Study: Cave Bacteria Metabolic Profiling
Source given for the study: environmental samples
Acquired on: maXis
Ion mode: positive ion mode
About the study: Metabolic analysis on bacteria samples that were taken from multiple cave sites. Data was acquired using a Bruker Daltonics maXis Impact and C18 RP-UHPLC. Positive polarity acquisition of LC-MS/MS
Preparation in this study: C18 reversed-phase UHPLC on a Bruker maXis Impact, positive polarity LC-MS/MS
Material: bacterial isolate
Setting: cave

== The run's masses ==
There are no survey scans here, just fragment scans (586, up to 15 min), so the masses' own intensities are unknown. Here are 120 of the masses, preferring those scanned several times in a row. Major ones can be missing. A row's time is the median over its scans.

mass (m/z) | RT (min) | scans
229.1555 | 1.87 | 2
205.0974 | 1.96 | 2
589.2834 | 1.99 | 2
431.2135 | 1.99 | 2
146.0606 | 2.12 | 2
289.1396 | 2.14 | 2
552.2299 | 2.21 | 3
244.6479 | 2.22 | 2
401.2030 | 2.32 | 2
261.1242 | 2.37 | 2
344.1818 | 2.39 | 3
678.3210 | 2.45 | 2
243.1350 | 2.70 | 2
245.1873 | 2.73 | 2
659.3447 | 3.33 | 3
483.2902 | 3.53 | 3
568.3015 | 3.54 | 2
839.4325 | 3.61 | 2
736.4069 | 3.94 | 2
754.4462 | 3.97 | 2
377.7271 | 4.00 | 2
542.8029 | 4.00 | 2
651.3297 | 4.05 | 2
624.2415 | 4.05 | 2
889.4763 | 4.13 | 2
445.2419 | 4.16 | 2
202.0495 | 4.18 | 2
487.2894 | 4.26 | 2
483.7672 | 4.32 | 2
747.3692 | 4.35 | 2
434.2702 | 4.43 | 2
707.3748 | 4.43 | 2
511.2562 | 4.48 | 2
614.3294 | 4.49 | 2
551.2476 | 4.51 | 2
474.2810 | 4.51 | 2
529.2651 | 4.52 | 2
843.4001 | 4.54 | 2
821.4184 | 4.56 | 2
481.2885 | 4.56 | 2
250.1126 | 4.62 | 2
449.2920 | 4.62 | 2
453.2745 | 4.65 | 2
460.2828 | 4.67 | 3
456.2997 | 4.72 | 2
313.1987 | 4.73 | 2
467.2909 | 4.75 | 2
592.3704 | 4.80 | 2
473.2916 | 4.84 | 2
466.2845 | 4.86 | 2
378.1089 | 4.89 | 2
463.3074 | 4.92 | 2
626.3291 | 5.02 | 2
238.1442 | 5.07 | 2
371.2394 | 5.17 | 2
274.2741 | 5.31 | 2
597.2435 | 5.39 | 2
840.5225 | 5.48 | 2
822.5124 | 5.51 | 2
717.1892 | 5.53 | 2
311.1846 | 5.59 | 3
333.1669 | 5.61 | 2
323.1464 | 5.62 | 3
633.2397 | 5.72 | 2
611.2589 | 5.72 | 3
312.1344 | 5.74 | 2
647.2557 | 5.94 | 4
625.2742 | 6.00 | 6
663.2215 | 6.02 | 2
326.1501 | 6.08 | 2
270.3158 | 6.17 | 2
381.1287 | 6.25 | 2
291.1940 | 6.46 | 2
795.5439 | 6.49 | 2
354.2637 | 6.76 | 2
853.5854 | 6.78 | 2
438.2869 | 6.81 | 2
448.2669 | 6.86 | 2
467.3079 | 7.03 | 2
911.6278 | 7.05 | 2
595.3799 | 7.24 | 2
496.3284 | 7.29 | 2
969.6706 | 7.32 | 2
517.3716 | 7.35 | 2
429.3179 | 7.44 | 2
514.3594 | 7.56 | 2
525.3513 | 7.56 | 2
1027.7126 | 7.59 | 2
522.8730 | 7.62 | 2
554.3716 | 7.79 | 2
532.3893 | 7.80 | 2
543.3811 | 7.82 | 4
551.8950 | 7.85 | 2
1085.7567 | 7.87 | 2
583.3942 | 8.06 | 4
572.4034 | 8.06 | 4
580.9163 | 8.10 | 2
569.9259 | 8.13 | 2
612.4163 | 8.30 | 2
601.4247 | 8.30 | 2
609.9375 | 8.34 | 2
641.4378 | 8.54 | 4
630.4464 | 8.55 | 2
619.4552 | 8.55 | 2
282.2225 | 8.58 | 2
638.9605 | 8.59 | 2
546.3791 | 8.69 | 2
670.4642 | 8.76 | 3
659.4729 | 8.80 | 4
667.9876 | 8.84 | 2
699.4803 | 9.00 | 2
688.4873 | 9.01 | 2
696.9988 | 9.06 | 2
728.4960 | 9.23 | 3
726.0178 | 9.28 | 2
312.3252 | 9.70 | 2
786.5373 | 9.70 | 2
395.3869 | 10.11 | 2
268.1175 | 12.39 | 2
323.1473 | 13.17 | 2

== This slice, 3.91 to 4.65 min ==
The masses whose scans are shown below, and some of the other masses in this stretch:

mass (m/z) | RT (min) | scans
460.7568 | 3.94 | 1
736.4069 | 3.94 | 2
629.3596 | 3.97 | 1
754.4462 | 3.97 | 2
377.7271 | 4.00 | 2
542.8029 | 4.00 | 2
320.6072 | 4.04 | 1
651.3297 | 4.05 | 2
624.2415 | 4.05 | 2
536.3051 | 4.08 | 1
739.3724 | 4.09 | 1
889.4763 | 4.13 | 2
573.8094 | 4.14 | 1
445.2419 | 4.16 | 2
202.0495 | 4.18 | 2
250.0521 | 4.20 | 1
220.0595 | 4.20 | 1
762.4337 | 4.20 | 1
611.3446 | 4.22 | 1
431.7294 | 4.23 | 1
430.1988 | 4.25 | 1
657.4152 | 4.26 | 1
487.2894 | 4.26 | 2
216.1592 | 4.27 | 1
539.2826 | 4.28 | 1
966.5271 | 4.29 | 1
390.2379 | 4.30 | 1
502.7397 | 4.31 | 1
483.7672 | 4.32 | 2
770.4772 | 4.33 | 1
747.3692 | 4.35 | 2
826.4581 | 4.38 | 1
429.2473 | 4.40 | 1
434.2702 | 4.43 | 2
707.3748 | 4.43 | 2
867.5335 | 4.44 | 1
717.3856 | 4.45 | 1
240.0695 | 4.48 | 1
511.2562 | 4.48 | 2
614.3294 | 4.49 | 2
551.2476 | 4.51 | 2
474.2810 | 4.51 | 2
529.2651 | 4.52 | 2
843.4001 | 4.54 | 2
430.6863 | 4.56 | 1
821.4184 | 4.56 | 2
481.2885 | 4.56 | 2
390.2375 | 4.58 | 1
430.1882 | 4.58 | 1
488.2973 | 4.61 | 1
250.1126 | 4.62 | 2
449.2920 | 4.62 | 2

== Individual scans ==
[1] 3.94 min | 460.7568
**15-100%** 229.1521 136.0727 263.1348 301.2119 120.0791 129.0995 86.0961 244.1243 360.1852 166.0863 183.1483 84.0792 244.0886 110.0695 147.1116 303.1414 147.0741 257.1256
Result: Low-mass fragments fit 147.1116 C6H15N2O2+, 86.0961 C5H12N+, 84.0792 C5H10N+. Often a marker: 86.0961 (leucine or isoleucine immonium), 84.0792 (lysine or pipecolate immonium); isomers are possible.

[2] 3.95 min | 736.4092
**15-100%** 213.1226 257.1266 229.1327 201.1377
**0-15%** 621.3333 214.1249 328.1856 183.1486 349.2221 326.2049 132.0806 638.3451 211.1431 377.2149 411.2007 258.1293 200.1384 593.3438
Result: Ion C38H54N7O8+, likely [M+H]+ of C38H53N7O8; structure open. A better scan would help confirm this. (p = 0.82).
Fragment ions: 229.1327: C14H17N2O+ | 213.1226: C10H17N2O3+ | 211.1431: C11H19N2O2+ | 201.1377: C13H17N2+ | 200.1384: C9H18N3O2+ | 183.1486: C10H19N2O+ | 132.0806: C9H10N+

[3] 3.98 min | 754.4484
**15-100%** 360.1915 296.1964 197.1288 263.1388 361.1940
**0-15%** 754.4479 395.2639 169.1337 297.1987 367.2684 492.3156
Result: Ion C39H60N7O8+, likely [M+H]+ of C39H59N7O8; structure open. (p = 0.89). Likely class: Polypeptides.
Fragment ions: 754.4479: precursor | 263.1388: C14H19N2O3+ | 197.1288: C10H17N2O2+ | 169.1337: C9H17N2O+
Ranked candidates for C39H59N7O8 [M+H]+: CC(C)C(N)C(=O)N1CCCC1C(=O)NC(C(=O)NC(C(=O)N1CCCC1C(=O)N1CCCC1C(=O)NC(Cc1ccccc1)C(=O)O)C(C)C)C(C)C (in silico) 0.12 | other 0.88

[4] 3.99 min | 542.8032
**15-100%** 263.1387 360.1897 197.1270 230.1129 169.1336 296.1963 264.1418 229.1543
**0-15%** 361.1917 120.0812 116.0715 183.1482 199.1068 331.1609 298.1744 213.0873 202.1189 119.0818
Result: Low-mass fragments fit 116.0715 C5H10NO2+.

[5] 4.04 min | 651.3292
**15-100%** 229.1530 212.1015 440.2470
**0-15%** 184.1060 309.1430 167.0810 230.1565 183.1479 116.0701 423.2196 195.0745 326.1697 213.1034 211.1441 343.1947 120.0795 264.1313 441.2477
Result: Ion formula probably C30H47N6O10+. A better scan would help confirm this. (p = 0.64).
Fragment ions: 264.1313: C8H18N5O5+ | 229.1530: C11H21N2O3+ | 211.1441: C11H19N2O2+ | 167.0810: C8H11N2O2+ | 120.0795: C8H10N+ | 116.0701: C5H10NO2+

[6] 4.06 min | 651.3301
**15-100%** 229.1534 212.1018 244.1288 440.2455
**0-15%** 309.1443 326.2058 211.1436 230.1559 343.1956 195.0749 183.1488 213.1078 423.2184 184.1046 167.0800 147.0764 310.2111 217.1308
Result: Ion formula probably C30H47N6O10+. A better scan would help confirm this. (p = 0.72).
Fragment ions: 244.1288: C10H18N3O4+ | 229.1534: C11H21N2O3+ | 217.1308: C8H17N4O3+ | 211.1436: C11H19N2O2+ | 183.1488: C10H19N2O+ | 147.0764: C5H11N2O3+

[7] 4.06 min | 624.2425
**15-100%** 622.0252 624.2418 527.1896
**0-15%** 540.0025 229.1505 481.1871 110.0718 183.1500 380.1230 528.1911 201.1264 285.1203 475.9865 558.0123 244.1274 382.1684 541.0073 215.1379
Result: Ion C29H39N5NaO7S+, likely [M+Na]+ of C29H39N5O7S; structure open. Some main peaks are unassigned, so the spectrum may be mixed.

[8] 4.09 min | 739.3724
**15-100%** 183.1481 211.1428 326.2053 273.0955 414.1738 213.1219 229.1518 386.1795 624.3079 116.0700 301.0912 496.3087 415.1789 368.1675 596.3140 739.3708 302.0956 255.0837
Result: Low-mass fragments fit 116.0700 C5H10NO2+.

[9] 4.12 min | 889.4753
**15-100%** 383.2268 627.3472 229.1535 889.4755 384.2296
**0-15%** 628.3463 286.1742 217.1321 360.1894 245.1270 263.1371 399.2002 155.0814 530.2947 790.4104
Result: [M+H]+ of C46H64N8O10; a weak lead is CCC(C)C(NC(=O)C1CCCN1C(=O)CNC(=O)C1CCCN1C(=O)C(Cc1ccccc1)NC(=O)C1CCCN1C(=O)C(Cc1ccc(O)cc1)NC(=O)C(N)C(C)C)C(=O)O or something close to it. (p = 0.51). Likely class: Carboxylic acids and derivatives.
Fragment ions: 889.4755: precursor | 155.0814: C7H11N2O2+
Ranked candidates for C46H64N8O10 [M+H]+: CCC(C)C(NC(=O)C1CCCN1C(=O)CNC(=O)C1CCCN1C(=O)C(Cc1ccccc1)NC(=O)C1CCCN1C(=O)C(Cc1ccc(O)cc1)NC(=O)C(N)C(C)C)C(=O)O 0.38 | other 0.62

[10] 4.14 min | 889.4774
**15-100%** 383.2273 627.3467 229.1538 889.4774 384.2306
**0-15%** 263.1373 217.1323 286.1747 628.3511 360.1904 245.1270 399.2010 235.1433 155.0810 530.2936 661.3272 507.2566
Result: [M+H]+ of C46H64N8O10; a weak lead is CCC(C)C(NC(=O)C1CCCN1C(=O)CNC(=O)C1CCCN1C(=O)C(Cc1ccccc1)NC(=O)C1CCCN1C(=O)C(Cc1ccc(O)cc1)NC(=O)C(N)C(C)C)C(=O)O or something close to it. (p = 0.51). Likely class: Carboxylic acids and derivatives.
Fragment ions: 889.4774: precursor | 155.0810: C7H11N2O2+
Ranked candidates for C46H64N8O10 [M+H]+: CCC(C)C(NC(=O)C1CCCN1C(=O)CNC(=O)C1CCCN1C(=O)C(Cc1ccccc1)NC(=O)C1CCCN1C(=O)C(Cc1ccc(O)cc1)NC(=O)C(N)C(C)C)C(=O)O 0.38 | other 0.62

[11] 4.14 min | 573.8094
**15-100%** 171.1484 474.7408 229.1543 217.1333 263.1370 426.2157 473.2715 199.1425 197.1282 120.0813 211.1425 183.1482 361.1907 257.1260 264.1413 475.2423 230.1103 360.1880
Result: Unknown.

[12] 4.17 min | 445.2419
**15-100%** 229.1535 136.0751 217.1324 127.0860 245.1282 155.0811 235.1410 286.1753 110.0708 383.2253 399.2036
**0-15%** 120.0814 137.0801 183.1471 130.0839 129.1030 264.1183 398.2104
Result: Mass differences fit C2H6O to 399.2036.

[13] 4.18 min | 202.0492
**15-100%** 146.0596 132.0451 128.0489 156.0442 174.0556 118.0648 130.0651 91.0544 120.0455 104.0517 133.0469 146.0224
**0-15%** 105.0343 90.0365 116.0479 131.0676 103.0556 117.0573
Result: Ion formula C11H8NO3+; adduct and structure open. A better scan would help confirm this. (p = 0.95).
Fragment ions: 174.0556: C10H8NO2+ (loss of CO) | 156.0442: C10H6NO+ (loss of CH2O2) | 146.0596: C9H8NO+ (loss of C2O2) | 132.0451: C8H6NO+ (loss of C3H2O2) | 130.0651: C9H8N+ (loss of C2O3) | 128.0489: C9H6N+ (loss of C2H2O3) | 120.0455: C7H6NO+ (loss of C4H2O2) | 118.0648: C8H8N+ (loss of C3O3) | 116.0479: C8H6N+ (loss of C3H2O3) | 105.0343: C7H5O+ (loss of C4H3NO2) | 103.0556: C8H7+ (loss of C3HNO3)

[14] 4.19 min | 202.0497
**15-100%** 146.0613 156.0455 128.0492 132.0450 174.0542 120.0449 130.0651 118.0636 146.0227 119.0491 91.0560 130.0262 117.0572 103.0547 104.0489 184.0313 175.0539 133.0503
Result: Ion formula C11H8NO3+; adduct and structure open. (p = 0.97).
Fragment ions: 174.0542: C10H8NO2+ (loss of CO) | 156.0455: C10H6NO+ (loss of CH2O2) | 146.0613: C9H8NO+ (loss of C2O2) | 132.0450: C8H6NO+ (loss of C3H2O2) | 130.0651: C9H8N+ (loss of C2O3) | 128.0492: C9H6N+ (loss of C2H2O3) | 120.0449: C7H6NO+ (loss of C4H2O2) | 119.0491: C8H7O+ (loss of C3HNO2) | 118.0636: C8H8N+ (loss of C3O3) | 104.0489: C7H6N+ (loss of C4H2O3) | 103.0547: C8H7+ (loss of C3HNO3)

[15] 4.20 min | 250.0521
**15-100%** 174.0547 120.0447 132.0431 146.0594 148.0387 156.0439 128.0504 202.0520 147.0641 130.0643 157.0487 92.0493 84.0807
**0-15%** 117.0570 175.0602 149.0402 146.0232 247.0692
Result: Low-mass fragments fit 84.0807 C5H10N+. Often a marker: 84.0807 (lysine or pipecolate immonium); isomers are possible. Candidate ion formulas, none certain: C12H12NO3S+, score 0.46.

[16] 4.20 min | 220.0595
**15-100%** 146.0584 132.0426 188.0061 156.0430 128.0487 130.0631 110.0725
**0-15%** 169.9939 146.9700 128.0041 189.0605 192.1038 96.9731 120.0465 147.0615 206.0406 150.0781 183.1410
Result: Ion formula probably C11H10NO4+. This ion alone may not settle the call.

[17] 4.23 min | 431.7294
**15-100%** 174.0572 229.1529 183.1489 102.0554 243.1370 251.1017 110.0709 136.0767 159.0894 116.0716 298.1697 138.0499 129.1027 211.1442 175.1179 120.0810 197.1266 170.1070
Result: Low-mass fragments fit 116.0716 C5H10NO2+, 102.0554 C4H8NO2+.

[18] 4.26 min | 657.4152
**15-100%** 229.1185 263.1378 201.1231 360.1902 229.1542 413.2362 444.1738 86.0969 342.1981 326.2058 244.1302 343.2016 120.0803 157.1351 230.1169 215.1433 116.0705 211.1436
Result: Low-mass fragments fit 116.0705 C5H10NO2+, 86.0969 C5H12N+. Often a marker: 86.0969 (leucine or isoleucine immonium); isomers are possible.

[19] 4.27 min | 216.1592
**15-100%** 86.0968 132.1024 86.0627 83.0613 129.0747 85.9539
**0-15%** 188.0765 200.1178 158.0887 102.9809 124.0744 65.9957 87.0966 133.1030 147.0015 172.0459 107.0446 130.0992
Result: Ion C11H22NO3+, likely [M+H]+ of C11H21NO3; structure open. Some main peaks are unassigned, so the spectrum may be mixed.

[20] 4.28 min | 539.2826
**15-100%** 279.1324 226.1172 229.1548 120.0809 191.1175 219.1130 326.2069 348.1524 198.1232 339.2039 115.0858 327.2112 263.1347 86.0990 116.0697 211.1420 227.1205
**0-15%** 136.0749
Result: Low-mass fragments fit 116.0697 C5H10NO2+, 115.0858 C5H11N2O+.

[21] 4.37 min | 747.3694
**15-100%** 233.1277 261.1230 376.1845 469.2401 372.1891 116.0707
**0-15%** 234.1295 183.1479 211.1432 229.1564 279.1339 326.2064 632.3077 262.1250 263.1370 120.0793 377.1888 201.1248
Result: Ion C39H51N6O9+, likely [M+H]+ of C39H50N6O9; structure open. (p = 0.92). Likely class: Polypeptides.
Fragment ions: 632.3077: C34H42N5O7+ (loss of C5H9NO2) | 261.1230: C14H17N2O3+ | 233.1277: C13H17N2O2+ | 211.1432: C11H19N2O2+ | 201.1248: C9H17N2O3+ | 120.0793: C8H10N+ | 116.0707: C5H10NO2+

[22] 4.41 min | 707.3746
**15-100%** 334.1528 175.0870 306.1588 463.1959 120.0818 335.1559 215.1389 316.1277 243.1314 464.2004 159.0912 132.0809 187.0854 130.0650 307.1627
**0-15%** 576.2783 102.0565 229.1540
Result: Low-mass fragments fit 102.0565 C4H8NO2+.

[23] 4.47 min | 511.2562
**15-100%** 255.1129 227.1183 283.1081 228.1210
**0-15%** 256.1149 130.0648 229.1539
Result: Ion C27H35N4O6+, likely [M+H]+ of C27H34N4O6; structure open. (p = 0.94).
Fragment ions: 283.1081: C16H15N2O3+ | 255.1129: C15H15N2O2+ | 229.1539: C11H21N2O3+ | 227.1183: C14H15N2O+ | 130.0648: C9H8N+

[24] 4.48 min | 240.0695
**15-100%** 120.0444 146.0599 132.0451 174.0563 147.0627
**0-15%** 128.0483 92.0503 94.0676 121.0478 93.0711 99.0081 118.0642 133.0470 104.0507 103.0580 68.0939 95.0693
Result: [M+H]+ of C11H13NO3S; best candidate, uncertain: Thiobutacin, CSC(CC(=O)c1ccccc1N)C(=O)O. (p = 0.65).
Fragment ions: 174.0563: C10H8NO2+ | 146.0599: C9H8NO+ (loss of C2H6O2S) | 132.0451: C8H6NO+ (loss of C3H8O2S) | 128.0483: C9H6N+ | 120.0444: C7H6NO+ (loss of C4H8O2S) | 118.0642: C8H8N+ (loss of C3H6O3S) | 104.0507: C7H6N+ (loss of C4H8O3S) | 103.0580: C5H11S+ (loss of C6H3NO3) | 99.0081: C4H3O3+ (loss of C7H11NS) | 93.0711: C7H9+ (loss of C4H5NO3S) | 92.0503: C6H6N+ (loss of C5H8O3S)
Ranked candidates for C11H13NO3S [M+H]+: Thiobutacin, CSC(CC(=O)c1ccccc1N)C(=O)O 0.65 | 4-anilino-2-methylsulfanyl-4-oxobutanoic acid, CSC(CC(=O)Nc1ccccc1)C(=O)O 0.06 | other 0.29

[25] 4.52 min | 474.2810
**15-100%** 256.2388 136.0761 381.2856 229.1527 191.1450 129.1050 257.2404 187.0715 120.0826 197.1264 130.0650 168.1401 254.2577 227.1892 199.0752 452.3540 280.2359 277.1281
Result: Low-mass fragments fit 168.1401 C10H18NO+.

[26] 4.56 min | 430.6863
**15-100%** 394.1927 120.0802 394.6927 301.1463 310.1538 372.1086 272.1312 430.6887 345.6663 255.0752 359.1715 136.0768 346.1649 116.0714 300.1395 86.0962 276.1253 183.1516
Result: Low-mass fragments fit 116.0714 C5H10NO2+, 86.0962 C5H12N+. Often a marker: 86.0962 (leucine or isoleucine immonium); isomers are possible.

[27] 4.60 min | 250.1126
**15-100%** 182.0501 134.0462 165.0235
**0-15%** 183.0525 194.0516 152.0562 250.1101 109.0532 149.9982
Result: Ion C11H16N5S+, likely [M+H]+ of C11H15N5S; structure open. (p = 0.96). Likely class: Imidazopyrimidines.
Fragment ions: 250.1101: precursor | 194.0516: C7H8N5S+ (loss of C4H8) | 182.0501: C6H8N5S+ (loss of C5H8) | 165.0235: C6H5N4S+ (loss of C5H11N) | 134.0462: C5H4N5+ (loss of C6H12S)
Ranked candidates for C11H15N5S [M+H]+: N-(3-methylbut-2-enyl)-2-methylsulfanyl-7H-purin-6-amine, CSc1nc(NCC=C(C)C)c2[nH]cnc2n1 0.34 | other 0.66

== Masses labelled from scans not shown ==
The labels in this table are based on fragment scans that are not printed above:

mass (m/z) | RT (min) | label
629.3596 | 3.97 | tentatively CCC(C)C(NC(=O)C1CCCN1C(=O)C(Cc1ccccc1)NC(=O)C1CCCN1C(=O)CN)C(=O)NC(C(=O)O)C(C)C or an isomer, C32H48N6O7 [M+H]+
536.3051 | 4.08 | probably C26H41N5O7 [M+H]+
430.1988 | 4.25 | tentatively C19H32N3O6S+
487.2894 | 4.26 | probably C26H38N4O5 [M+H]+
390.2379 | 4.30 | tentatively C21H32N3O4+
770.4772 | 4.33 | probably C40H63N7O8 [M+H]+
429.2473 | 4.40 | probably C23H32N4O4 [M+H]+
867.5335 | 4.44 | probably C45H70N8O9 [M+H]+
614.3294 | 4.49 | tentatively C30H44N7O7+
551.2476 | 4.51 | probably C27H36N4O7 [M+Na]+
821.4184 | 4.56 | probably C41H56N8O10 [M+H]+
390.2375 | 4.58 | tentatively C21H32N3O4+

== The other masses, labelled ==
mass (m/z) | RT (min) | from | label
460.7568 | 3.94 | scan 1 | unlabelled
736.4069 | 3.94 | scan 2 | probably C38H53N7O8 [M+H]+
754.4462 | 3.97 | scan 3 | probably C39H59N7O8 [M+H]+
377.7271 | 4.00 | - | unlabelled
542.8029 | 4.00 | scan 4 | unlabelled
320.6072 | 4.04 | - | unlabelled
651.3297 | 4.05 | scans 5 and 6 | tentatively C30H47N6O10+
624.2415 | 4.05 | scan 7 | probably C29H39N5O7S [M+Na]+ (the spectrum may be mixed)
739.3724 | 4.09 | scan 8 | unlabelled
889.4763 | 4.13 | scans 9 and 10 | tentatively CCC(C)C(NC(=O)C1CCCN1C(=O)CNC(=O)C1CCCN1C(=O)C(Cc1ccccc1)NC(=O)C1CCCN1C(=O)C(Cc1ccc(O)cc1)NC(=O)C(N)C(C)C)C(=O)O or an isomer, C46H64N8O10 [M+H]+
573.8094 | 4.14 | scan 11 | unlabelled
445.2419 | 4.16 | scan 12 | unlabelled
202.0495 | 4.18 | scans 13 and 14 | probably C11H8NO3+
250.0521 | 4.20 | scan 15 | unlabelled
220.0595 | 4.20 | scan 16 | tentatively C11H10NO4+
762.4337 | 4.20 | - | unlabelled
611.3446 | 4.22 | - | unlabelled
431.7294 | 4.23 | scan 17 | unlabelled
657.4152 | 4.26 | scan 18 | unlabelled
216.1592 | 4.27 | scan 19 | probably C11H21NO3 [M+H]+ (the spectrum may be mixed)
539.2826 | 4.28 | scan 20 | unlabelled
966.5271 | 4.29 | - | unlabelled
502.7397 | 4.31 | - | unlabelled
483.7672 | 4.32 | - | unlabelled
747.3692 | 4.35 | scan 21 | probably C39H50N6O9 [M+H]+
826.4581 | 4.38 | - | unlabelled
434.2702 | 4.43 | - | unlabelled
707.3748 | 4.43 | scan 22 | unlabelled
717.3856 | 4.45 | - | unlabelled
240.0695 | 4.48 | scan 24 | tentatively Thiobutacin, C11H13NO3S [M+H]+
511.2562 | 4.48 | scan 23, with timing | probably [M+H-H2O]+ of the molecule that gives 551.2476 (C27H36N4O7)
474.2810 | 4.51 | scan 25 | unlabelled
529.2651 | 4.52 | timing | probably [M+H]+ of the molecule that gives 551.2476 (C27H36N4O7)
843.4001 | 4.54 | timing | probably [M+Na]+ of the molecule that gives 821.4184 (C41H56N8O10)
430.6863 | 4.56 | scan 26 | unlabelled
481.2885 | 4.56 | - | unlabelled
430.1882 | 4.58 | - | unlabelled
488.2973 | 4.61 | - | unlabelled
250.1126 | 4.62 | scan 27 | probably C11H15N5S [M+H]+
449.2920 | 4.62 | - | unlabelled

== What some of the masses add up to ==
- At 4.51 min, 3 masses probably come from one molecule, C27H36N4O7: 551.2476 [M+Na]+, 529.2651 [M+H]+ and 511.2562 [M+H-H2O]+.
- At 4.56 min, 2 masses probably come from one molecule, C41H56N8O10: 821.4184 [M+H]+ and 843.4001 [M+Na]+.